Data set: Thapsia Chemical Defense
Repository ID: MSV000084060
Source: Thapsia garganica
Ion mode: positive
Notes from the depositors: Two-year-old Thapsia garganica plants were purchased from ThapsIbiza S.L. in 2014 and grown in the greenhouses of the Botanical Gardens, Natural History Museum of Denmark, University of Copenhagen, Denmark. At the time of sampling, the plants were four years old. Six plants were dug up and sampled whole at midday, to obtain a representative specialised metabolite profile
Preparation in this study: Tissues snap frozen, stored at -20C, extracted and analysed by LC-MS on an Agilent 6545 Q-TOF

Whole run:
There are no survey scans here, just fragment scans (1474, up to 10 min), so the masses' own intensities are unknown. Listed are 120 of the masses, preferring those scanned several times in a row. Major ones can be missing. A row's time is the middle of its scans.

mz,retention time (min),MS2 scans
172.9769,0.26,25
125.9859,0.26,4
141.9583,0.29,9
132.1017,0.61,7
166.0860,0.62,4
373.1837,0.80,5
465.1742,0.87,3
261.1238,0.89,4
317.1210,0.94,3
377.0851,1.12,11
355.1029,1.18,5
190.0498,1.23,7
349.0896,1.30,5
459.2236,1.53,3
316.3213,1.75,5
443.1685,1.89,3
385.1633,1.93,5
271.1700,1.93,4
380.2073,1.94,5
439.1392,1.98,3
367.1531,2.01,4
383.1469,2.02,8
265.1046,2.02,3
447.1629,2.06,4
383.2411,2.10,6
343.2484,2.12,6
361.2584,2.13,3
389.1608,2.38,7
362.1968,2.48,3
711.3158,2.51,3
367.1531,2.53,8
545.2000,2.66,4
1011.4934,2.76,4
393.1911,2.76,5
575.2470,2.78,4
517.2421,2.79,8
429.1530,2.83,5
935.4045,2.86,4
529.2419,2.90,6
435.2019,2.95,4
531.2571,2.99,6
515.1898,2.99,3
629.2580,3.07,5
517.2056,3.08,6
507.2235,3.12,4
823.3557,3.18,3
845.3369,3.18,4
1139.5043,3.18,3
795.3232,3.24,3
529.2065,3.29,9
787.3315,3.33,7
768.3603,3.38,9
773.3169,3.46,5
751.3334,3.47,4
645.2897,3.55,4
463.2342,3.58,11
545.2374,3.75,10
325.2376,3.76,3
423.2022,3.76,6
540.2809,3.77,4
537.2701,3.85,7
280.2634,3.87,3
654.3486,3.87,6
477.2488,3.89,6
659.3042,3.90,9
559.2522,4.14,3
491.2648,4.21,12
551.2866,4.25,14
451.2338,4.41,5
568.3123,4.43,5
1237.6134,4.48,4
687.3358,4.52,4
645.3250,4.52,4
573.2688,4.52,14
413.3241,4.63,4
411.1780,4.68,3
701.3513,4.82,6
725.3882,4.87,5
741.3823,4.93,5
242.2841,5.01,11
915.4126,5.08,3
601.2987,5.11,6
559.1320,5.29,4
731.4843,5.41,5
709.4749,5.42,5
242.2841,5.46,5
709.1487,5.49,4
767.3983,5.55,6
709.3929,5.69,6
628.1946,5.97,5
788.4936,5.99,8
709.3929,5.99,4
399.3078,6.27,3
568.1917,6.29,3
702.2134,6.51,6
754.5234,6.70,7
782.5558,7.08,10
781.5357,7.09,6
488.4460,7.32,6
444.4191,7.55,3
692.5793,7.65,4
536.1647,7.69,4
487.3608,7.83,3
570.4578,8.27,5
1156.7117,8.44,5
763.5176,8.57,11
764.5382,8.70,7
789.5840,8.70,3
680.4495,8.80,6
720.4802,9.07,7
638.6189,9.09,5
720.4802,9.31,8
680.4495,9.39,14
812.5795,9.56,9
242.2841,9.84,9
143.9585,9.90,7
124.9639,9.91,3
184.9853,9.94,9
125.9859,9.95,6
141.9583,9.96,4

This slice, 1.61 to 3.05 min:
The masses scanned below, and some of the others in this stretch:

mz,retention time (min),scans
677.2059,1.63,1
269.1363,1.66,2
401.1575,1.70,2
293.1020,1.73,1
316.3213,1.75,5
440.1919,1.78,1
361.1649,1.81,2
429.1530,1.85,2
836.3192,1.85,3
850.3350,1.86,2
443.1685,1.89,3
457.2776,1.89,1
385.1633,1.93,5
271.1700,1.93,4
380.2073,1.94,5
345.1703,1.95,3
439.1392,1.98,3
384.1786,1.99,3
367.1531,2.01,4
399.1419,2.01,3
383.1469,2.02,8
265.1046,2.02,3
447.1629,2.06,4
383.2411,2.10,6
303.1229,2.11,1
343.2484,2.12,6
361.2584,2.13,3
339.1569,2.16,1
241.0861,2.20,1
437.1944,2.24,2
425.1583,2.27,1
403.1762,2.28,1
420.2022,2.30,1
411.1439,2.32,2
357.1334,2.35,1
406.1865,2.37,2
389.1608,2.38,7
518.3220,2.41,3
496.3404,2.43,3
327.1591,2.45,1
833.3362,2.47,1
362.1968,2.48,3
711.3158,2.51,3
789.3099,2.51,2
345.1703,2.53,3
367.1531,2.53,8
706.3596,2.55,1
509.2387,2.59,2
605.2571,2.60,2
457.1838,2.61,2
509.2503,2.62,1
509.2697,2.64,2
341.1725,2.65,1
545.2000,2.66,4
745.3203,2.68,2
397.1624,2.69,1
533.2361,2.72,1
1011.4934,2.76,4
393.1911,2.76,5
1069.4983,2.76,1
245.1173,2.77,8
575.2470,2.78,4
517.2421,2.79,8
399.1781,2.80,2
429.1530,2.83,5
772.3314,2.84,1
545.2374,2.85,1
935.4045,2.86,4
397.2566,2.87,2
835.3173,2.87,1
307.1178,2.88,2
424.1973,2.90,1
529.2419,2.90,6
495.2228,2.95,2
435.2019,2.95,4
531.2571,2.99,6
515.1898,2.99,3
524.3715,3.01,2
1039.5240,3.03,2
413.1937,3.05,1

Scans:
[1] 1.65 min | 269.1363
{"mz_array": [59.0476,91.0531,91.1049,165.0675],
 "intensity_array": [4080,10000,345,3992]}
Likely formula C12H22O5 ([M+Na]+, ion C12H22NaO5+). This ion alone may not settle the call.

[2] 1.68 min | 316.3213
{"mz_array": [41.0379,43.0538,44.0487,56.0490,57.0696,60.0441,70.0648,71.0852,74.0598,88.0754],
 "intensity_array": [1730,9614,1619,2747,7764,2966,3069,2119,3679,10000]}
Assigned product ions: 88.0754 C4H10NO+, 57.0696 C4H9+, 43.0538 C3H7+. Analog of 2,2'-(Tetradecylimino)diethanol (CCCCCCCCCCCCCCN(CCO)CCO); mass difference +14.0157, +CH2. Formula C19H41NO2, [M+H]+. Most simply one more CH2 (methylated form or homolog), position undetermined. Treat the relationship as a lead only.

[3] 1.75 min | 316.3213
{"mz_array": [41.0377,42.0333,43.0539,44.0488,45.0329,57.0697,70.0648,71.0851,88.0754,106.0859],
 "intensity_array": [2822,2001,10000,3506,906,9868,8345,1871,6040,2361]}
Likely formula C19H41NO2 ([M+H]+, ion C19H42NO2+). Class: Organonitrogen compounds.
Possible structures for C19H41NO2 [M+H]+ (probability): 2-[2-hydroxyethyl(pentadecyl)amino]ethanol, CCCCCCCCCCCCCCCN(CCO)CCO 0.44; 2-[2-hydroxyethyl(13-methyltetradecyl)amino]ethanol, CC(C)CCCCCCCCCCCCN(CCO)CCO 0.04; other 0.52

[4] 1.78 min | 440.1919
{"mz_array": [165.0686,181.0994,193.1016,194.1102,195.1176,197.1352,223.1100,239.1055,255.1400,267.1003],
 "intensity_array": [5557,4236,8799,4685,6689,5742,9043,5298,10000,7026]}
Ion formula C21H30NO9+; adduct and structure open. This scan alone may not settle the call.

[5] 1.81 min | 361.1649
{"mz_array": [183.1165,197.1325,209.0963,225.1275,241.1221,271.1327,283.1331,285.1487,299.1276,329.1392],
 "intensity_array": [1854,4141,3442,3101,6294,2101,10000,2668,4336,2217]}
Likely formula C20H24O6 ([M+H]+, ion C20H25O6+).

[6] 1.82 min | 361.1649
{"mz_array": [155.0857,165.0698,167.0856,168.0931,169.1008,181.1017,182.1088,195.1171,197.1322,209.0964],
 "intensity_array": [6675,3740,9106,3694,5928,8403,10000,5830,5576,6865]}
Assigned ions: 209.0964 C15H13O+, 195.1171 C15H15+, 181.1017 C14H13+, 169.1008 C13H13+, 167.0856 C13H11+, 155.0857 C12H11+. Likely formula C20H24O6 ([M+H]+, ion C20H25O6+).

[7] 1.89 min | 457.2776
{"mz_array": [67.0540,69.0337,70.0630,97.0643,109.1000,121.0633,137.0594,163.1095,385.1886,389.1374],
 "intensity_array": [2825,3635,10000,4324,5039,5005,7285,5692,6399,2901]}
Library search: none. Formula: undetermined. By mass alone: 69.0337 C4H5O+, 67.0540 C5H7+.

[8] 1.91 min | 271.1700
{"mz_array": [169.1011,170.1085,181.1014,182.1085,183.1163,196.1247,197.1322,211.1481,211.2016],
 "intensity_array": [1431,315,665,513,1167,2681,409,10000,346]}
Ion formula probably C18H23O2+.

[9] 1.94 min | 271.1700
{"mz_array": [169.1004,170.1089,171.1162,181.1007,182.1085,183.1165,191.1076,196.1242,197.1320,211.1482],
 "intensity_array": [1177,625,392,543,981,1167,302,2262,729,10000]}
Ion formula probably C18H23O2+.

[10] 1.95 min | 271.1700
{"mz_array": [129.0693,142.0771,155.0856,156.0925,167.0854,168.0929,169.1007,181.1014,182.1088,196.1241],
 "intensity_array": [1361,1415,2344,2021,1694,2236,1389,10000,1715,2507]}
Ion formula probably C18H23O2+.

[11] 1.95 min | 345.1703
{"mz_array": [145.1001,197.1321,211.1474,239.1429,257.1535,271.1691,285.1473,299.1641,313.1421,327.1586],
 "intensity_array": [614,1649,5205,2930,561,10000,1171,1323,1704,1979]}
Assigned product ions: 271.1691 C18H23O2+, 211.1474 C16H19+. Ion formula probably C20H25O5+.

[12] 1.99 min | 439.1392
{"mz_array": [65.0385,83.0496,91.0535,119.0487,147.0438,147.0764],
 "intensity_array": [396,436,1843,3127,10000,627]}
Assigned product ions: 147.0438 C9H7O2+, 119.0487 C8H7O+, 91.0535 C7H7+, 83.0496 C5H7O+. Ion formula C24H23O8+; adduct and structure open.

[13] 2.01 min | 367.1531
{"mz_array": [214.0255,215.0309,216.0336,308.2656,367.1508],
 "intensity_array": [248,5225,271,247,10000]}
Likely formula C20H24O5 ([M+Na]+, ion C20H24NaO5+). Class: Coumarins and derivatives.
Possible structures for C20H24O5 [M+Na]+ (probability): COc1cc2ccc(=O)oc2cc1OCC=C(C)CCC=C(C)CO 0.08; C=C(C)C(O)CCC(C)=CCOc1cc2oc(=O)ccc2cc1OC 0.04; COc1c(OCC=C(C)CCC2OC2(C)C)ccc2ccc(=O)oc12 0.03; other 0.85

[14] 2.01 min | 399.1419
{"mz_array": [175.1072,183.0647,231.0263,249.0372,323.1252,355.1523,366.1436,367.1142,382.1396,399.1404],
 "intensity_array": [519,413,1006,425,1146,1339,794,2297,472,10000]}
Likely formula C20H24O7 ([M+Na]+, ion C20H24NaO7+).

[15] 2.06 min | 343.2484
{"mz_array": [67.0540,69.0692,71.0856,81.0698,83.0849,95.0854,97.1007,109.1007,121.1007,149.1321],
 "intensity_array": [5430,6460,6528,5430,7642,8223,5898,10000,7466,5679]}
Ion formula C19H35O5+; adduct and structure open.

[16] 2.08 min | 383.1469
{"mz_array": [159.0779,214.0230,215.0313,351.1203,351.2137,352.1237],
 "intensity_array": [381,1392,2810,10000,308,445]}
Likely formula C20H24O6 ([M+Na]+, ion C20H24NaO6+).

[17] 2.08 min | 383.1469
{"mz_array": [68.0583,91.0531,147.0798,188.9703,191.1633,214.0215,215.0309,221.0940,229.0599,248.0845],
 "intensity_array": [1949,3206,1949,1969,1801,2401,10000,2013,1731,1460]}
Ion formula C20H24NaO6+; adduct and structure open.

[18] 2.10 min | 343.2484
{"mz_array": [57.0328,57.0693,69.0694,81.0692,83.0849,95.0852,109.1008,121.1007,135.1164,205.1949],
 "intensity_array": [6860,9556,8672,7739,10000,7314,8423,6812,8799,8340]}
Assigned ions: 135.1164 C10H15+, 83.0849 C6H11+, 69.0694 C5H9+, 57.0693 C4H9+. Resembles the [M+H-H2O]+ spectrum of MG 16:1 (m/z 311.2581); the precursor differs by +O2. Ion formula C19H35O5+. Probably two more oxygens; the site is not known. The link is tentative.

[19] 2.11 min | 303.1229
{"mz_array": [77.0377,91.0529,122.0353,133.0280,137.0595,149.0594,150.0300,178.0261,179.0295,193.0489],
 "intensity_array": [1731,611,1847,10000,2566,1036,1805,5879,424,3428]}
Fragments: 193.0489 C10H9O4+, 137.0595 C8H9O2+, 133.0280 C8H5O2+. Likely formula C17H18O5 ([M+H]+, ion C17H19O5+). Class: Coumarins and derivatives.
Possible structures for C17H18O5 [M+H]+ (probability): COc1cc2ccc(=O)oc2cc1OCC=C(C)CCC=O (in silico) 0.15; other 0.85

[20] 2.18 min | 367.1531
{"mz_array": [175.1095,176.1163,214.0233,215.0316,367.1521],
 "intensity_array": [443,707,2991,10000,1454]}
Peaks explained: 215.0316 C10H8NaO4+, 175.1095 C10H16NaO+. Likely formula C20H24O5 ([M+Na]+, ion C20H24NaO5+). Class: Coumarins and derivatives.
Possible structures for C20H24O5 [M+Na]+ (probability): COc1cc2ccc(=O)oc2cc1OCC=C(C)CCC=C(C)CO 0.08; C=C(C)C(O)CCC(C)=CCOc1cc2oc(=O)ccc2cc1OC 0.04; COc1c(OCC=C(C)CCC2OC2(C)C)ccc2ccc(=O)oc12 0.03; other 0.85

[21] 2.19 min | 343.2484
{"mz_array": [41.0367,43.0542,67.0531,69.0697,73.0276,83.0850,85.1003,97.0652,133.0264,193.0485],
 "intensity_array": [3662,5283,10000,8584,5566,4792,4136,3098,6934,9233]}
Ion formula C19H35O5+; adduct and structure open. This ion alone may not settle the call.

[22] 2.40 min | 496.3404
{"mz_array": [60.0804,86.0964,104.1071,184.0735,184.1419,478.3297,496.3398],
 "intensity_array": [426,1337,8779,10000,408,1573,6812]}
Peaks explained: 478.3297 C24H49NO6P+, 184.0735 C5H15NO4P+, 104.1071 C5H14NO+, 86.0964 C5H12N+, 60.0804 C3H10N+. lysophosphatidylcholine; LPC 16:0; C24H50NO7P; [M+H]+.

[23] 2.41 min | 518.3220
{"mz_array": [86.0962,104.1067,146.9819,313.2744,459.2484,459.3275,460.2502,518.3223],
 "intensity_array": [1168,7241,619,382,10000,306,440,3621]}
Elutes with scan 22, and together they fit one molecule, C24H50NO7P, as [M+H]+ there and [M+Na]+ here. Neutral losses: C3H9N (trimethylamine) to 459.2484. Characteristic ions: 104.1067 choline. Lipid LPC 16:0 (C24H50NO7P, [M+Na]+), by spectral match. (lysophosphatidylcholine)

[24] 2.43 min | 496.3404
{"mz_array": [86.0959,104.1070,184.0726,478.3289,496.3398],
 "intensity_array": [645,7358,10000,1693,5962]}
Assigned product ions: 478.3289 C24H49NO6P+, 184.0726 C5H15NO4P+, 104.1070 C5H14NO+. lysophosphatidylcholine; LPC 16:0; C24H50NO7P; [M+H]+.

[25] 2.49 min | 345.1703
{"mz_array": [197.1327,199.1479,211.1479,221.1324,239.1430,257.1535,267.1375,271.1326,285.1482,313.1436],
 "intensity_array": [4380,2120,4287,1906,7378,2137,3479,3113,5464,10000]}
Ion formula probably C20H25O5+.

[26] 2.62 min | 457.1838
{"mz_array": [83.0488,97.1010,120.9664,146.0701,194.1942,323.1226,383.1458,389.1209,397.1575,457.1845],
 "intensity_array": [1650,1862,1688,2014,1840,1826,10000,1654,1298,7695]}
Ion formula probably C23H30NaO8+.

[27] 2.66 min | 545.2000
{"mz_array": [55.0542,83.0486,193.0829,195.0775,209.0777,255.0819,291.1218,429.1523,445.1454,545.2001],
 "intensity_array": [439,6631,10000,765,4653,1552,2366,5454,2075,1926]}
Likely formula C26H34O11 ([M+Na]+, ion C26H34NaO11+). Class: Benzodioxoles.
Possible structures for C26H34O11 [M+Na]+ (probability): CC=C(C)C(=O)OC(c1cc(OC)c2c(c1)OCO2)C(C)OC(=O)C(C)(O)C(C)OC(=O)C1(C)OC1C 0.43; COc1cc(C(OC(=O)C(C)(O)C(C)OC(=O)C=C(C)C)C(C)OC(=O)C2(C)OC2C)cc2c1OCO2 0.06; CC=C(C)C(=O)OC(C)C(C)(O)C(=O)OC(c1cc(OC)c2c(c1)OCO2)C(C)OC(=O)C1(C)OC1C 0.05; other 0.46

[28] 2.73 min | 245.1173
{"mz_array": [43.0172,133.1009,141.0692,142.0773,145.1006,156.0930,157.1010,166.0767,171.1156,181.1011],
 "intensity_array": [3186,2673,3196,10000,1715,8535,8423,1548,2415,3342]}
Assigned product ions: 181.1011 C14H13+, 157.1010 C12H13+, 141.0692 C11H9+, 43.0172 C2H3O+. Ion formula C15H17O3+; adduct and structure open.

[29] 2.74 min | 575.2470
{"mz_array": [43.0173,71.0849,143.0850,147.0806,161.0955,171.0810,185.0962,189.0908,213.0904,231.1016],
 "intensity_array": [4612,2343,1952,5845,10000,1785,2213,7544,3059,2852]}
Likely formula C28H40O11 ([M+Na]+, ion C28H40NaO11+). This ion alone may not settle the call.

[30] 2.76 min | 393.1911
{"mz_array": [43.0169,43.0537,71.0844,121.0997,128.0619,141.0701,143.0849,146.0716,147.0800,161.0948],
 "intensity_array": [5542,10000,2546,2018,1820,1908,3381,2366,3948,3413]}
Likely formula C21H28O7 ([M+H]+, ion C21H29O7+).

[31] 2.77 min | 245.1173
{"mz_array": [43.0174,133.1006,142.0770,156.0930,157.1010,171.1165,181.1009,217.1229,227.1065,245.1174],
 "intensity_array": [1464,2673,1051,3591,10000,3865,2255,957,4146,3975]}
Ion formula C15H17O3+; adduct and structure open.

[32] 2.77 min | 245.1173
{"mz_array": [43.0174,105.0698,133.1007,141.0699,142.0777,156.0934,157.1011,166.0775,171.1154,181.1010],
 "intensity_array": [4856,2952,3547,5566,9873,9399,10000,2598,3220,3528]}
Assigned ions: 181.1010 C14H13+, 171.1154 C13H15+, 157.1011 C12H13+, 141.0699 C11H9+, 133.1007 C10H13+, 43.0174 C2H3O+. Ion formula C15H17O3+; adduct and structure open.

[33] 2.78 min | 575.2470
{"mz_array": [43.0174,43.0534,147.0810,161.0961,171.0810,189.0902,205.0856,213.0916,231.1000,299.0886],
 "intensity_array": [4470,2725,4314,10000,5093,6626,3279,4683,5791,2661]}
Likely formula C28H40O11 ([M+Na]+, ion C28H40NaO11+). This ion alone may not settle the call.

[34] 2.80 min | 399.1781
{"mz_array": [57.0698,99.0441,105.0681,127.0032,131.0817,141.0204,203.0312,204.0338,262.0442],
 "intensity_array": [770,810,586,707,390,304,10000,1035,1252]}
Fragment formulas: 203.0312 C9H8NaO4+, 99.0441 C5H7O2+. Ion formula C21H28NaO6+; adduct and structure open.

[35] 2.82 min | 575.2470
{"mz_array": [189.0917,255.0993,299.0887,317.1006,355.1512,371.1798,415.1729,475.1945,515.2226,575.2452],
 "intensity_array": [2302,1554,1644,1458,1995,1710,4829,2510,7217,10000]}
Fragments: 515.2226 C26H36NaO9+, 371.1798 C20H28NaO5+, 299.0887 C15H16NaO5+. Likely formula C28H40O11 ([M+Na]+, ion C28H40NaO11+). Class: Carboxylic acids and derivatives.
Possible structures for C28H40O11 [M+Na]+ (probability): CC=C(C)C(=O)OC1C(C)=C2C(C1OC(=O)CCCCC)C(C)(OC(C)=O)CC(O)C1(O)C2OC(=O)C1(C)O 0.38; other 0.62

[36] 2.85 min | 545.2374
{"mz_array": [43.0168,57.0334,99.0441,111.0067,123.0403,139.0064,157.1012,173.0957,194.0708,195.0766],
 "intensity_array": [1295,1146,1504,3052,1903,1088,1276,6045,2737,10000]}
Likely formula C27H38O10 ([M+Na]+, ion C27H38NaO10+). This ion alone may not settle the call.

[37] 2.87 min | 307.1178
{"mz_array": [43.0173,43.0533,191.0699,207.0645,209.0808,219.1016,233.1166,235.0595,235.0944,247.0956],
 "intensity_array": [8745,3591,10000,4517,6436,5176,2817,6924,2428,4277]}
Fragment formulas: 235.0595 C12H11O5+, 219.1016 C13H15O3+, 209.0808 C11H13O4+, 207.0645 C11H11O4+, 191.0699 C11H11O3+, 43.0173 C2H3O+. Ion formula C16H19O6+; adduct and structure open.

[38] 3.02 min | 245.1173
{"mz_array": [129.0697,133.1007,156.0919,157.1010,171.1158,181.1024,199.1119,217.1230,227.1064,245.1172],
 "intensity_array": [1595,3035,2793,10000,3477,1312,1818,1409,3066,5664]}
Ion formula C15H17O3+; adduct and structure open.

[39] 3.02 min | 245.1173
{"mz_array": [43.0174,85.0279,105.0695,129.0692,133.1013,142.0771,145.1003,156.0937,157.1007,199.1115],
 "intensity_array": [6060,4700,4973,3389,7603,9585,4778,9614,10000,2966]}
Assigned product ions: 157.1007 C12H13+, 133.1013 C10H13+, 43.0174 C2H3O+. Ion formula C15H17O3+; adduct and structure open.

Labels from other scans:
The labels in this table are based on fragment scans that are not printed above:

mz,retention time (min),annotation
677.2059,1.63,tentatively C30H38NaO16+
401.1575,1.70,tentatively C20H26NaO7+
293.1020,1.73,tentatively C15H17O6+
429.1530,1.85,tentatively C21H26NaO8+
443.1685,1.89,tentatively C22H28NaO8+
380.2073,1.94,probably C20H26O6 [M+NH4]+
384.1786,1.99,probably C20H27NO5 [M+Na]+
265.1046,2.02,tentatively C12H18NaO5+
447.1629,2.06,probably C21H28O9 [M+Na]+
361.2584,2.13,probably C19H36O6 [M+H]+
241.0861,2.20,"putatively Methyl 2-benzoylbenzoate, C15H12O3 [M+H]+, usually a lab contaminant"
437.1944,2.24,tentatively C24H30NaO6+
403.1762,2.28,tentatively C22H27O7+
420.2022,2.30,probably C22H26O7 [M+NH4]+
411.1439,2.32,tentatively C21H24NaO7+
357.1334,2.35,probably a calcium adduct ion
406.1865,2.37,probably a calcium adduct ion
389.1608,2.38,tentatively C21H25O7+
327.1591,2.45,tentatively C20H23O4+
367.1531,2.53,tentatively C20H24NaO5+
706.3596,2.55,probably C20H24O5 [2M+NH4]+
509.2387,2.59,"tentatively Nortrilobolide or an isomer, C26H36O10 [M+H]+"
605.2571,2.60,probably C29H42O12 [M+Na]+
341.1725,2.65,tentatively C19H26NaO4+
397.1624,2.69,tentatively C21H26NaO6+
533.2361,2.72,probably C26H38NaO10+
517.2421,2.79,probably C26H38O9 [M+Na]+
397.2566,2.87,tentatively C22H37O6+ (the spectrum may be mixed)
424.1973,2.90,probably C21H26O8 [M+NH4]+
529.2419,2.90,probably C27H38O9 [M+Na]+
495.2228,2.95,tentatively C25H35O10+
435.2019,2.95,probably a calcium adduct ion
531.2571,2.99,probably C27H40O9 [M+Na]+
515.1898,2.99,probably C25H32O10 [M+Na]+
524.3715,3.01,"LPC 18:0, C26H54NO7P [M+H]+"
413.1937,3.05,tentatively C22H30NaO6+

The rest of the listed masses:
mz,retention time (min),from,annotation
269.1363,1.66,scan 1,probably C12H22O5 [M+Na]+
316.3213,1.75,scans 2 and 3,probably C19H41NO2 [M+H]+
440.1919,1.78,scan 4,probably C21H30NO9+
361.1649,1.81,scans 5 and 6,probably C20H24O6 [M+H]+
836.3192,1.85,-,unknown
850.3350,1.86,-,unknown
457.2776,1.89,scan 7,unknown
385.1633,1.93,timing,probably [M+Na]+ of the molecule that gives 380.2073 (C20H26O6)
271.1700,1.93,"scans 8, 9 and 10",tentatively C18H23O2+
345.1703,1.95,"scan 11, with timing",probably [M+H-H2O]+ of the molecule that gives 380.2073 (C20H26O6)
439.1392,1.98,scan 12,C24H23O8+
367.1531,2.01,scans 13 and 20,probably C20H24O5 [M+Na]+
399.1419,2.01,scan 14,probably C20H24O7 [M+Na]+
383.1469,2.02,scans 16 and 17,probably C20H24O6 [M+Na]+
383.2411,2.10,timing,probably [M+Na]+ of the molecule that gives 361.2584 (C19H36O6)
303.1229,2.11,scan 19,probably C17H18O5 [M+H]+
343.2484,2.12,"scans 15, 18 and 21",C19H35O5+
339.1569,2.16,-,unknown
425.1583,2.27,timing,probably [M+Na]+ of the molecule that gives 420.2022 (C22H26O7)
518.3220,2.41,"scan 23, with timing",probably [M+Na]+ of the molecule that gives 496.3404 (LPC 16:0)
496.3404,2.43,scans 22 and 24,"LPC 16:0, C24H50NO7P [M+H]+"
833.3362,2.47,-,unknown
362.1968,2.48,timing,probably [M+NH4]+ of the molecule that gives 706.3596 (C20H24O5)
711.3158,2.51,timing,probably [2M+Na]+ of the molecule that gives 706.3596 (C20H24O5)
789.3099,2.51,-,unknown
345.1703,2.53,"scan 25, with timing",probably [M+H]+ of the molecule that gives 706.3596 (C20H24O5)
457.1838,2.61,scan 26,tentatively C23H30NaO8+
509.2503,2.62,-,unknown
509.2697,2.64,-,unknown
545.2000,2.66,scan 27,probably C26H34O11 [M+Na]+
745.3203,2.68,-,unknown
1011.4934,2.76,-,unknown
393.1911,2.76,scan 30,probably C21H28O7 [M+H]+
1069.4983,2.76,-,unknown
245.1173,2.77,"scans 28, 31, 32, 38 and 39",C15H17O3+
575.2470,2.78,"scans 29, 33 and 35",probably C28H40O11 [M+Na]+
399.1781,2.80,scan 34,C21H28NaO6+
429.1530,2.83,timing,probably [M+Na]+ of the molecule that gives 424.1973 (C21H26O8)
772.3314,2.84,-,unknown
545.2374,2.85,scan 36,probably C27H38O10 [M+Na]+
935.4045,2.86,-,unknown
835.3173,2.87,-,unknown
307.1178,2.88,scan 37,C16H19O6+
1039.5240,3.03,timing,probably [2M+Na]+ of the molecule that gives 531.2571 (C27H40O9)

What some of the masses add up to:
- At 1.94 min, 3 masses probably come from one molecule, C20H26O6: 380.2073 [M+NH4]+, 385.1633 [M+Na]+ and 345.1703 [M+H-H2O]+.
- At 2.13 min, 2 masses probably come from one molecule, C19H36O6: 361.2584 [M+H]+ and 383.2411 [M+Na]+.
- At 2.30 min, 2 masses probably come from one molecule, C22H26O7: 420.2022 [M+NH4]+ and 425.1583 [M+Na]+.
- At 2.43 min, 2 masses probably come from one molecule, LPC 16:0 (C24H50NO7P): 496.3404 [M+H]+ and 518.3220 [M+Na]+.
- At 2.55 min, 4 masses probably come from one molecule, C20H24O5: 706.3596 [2M+NH4]+, 345.1703 [M+H]+, 362.1968 [M+NH4]+ and 711.3158 [2M+Na]+.
- At 2.90 min, 2 masses probably come from one molecule, C21H26O8: 424.1973 [M+NH4]+ and 429.1530 [M+Na]+.
- At 2.99 min, 2 masses probably come from one molecule, C27H40O9: 531.2571 [M+Na]+ and 1039.5240 [2M+Na]+.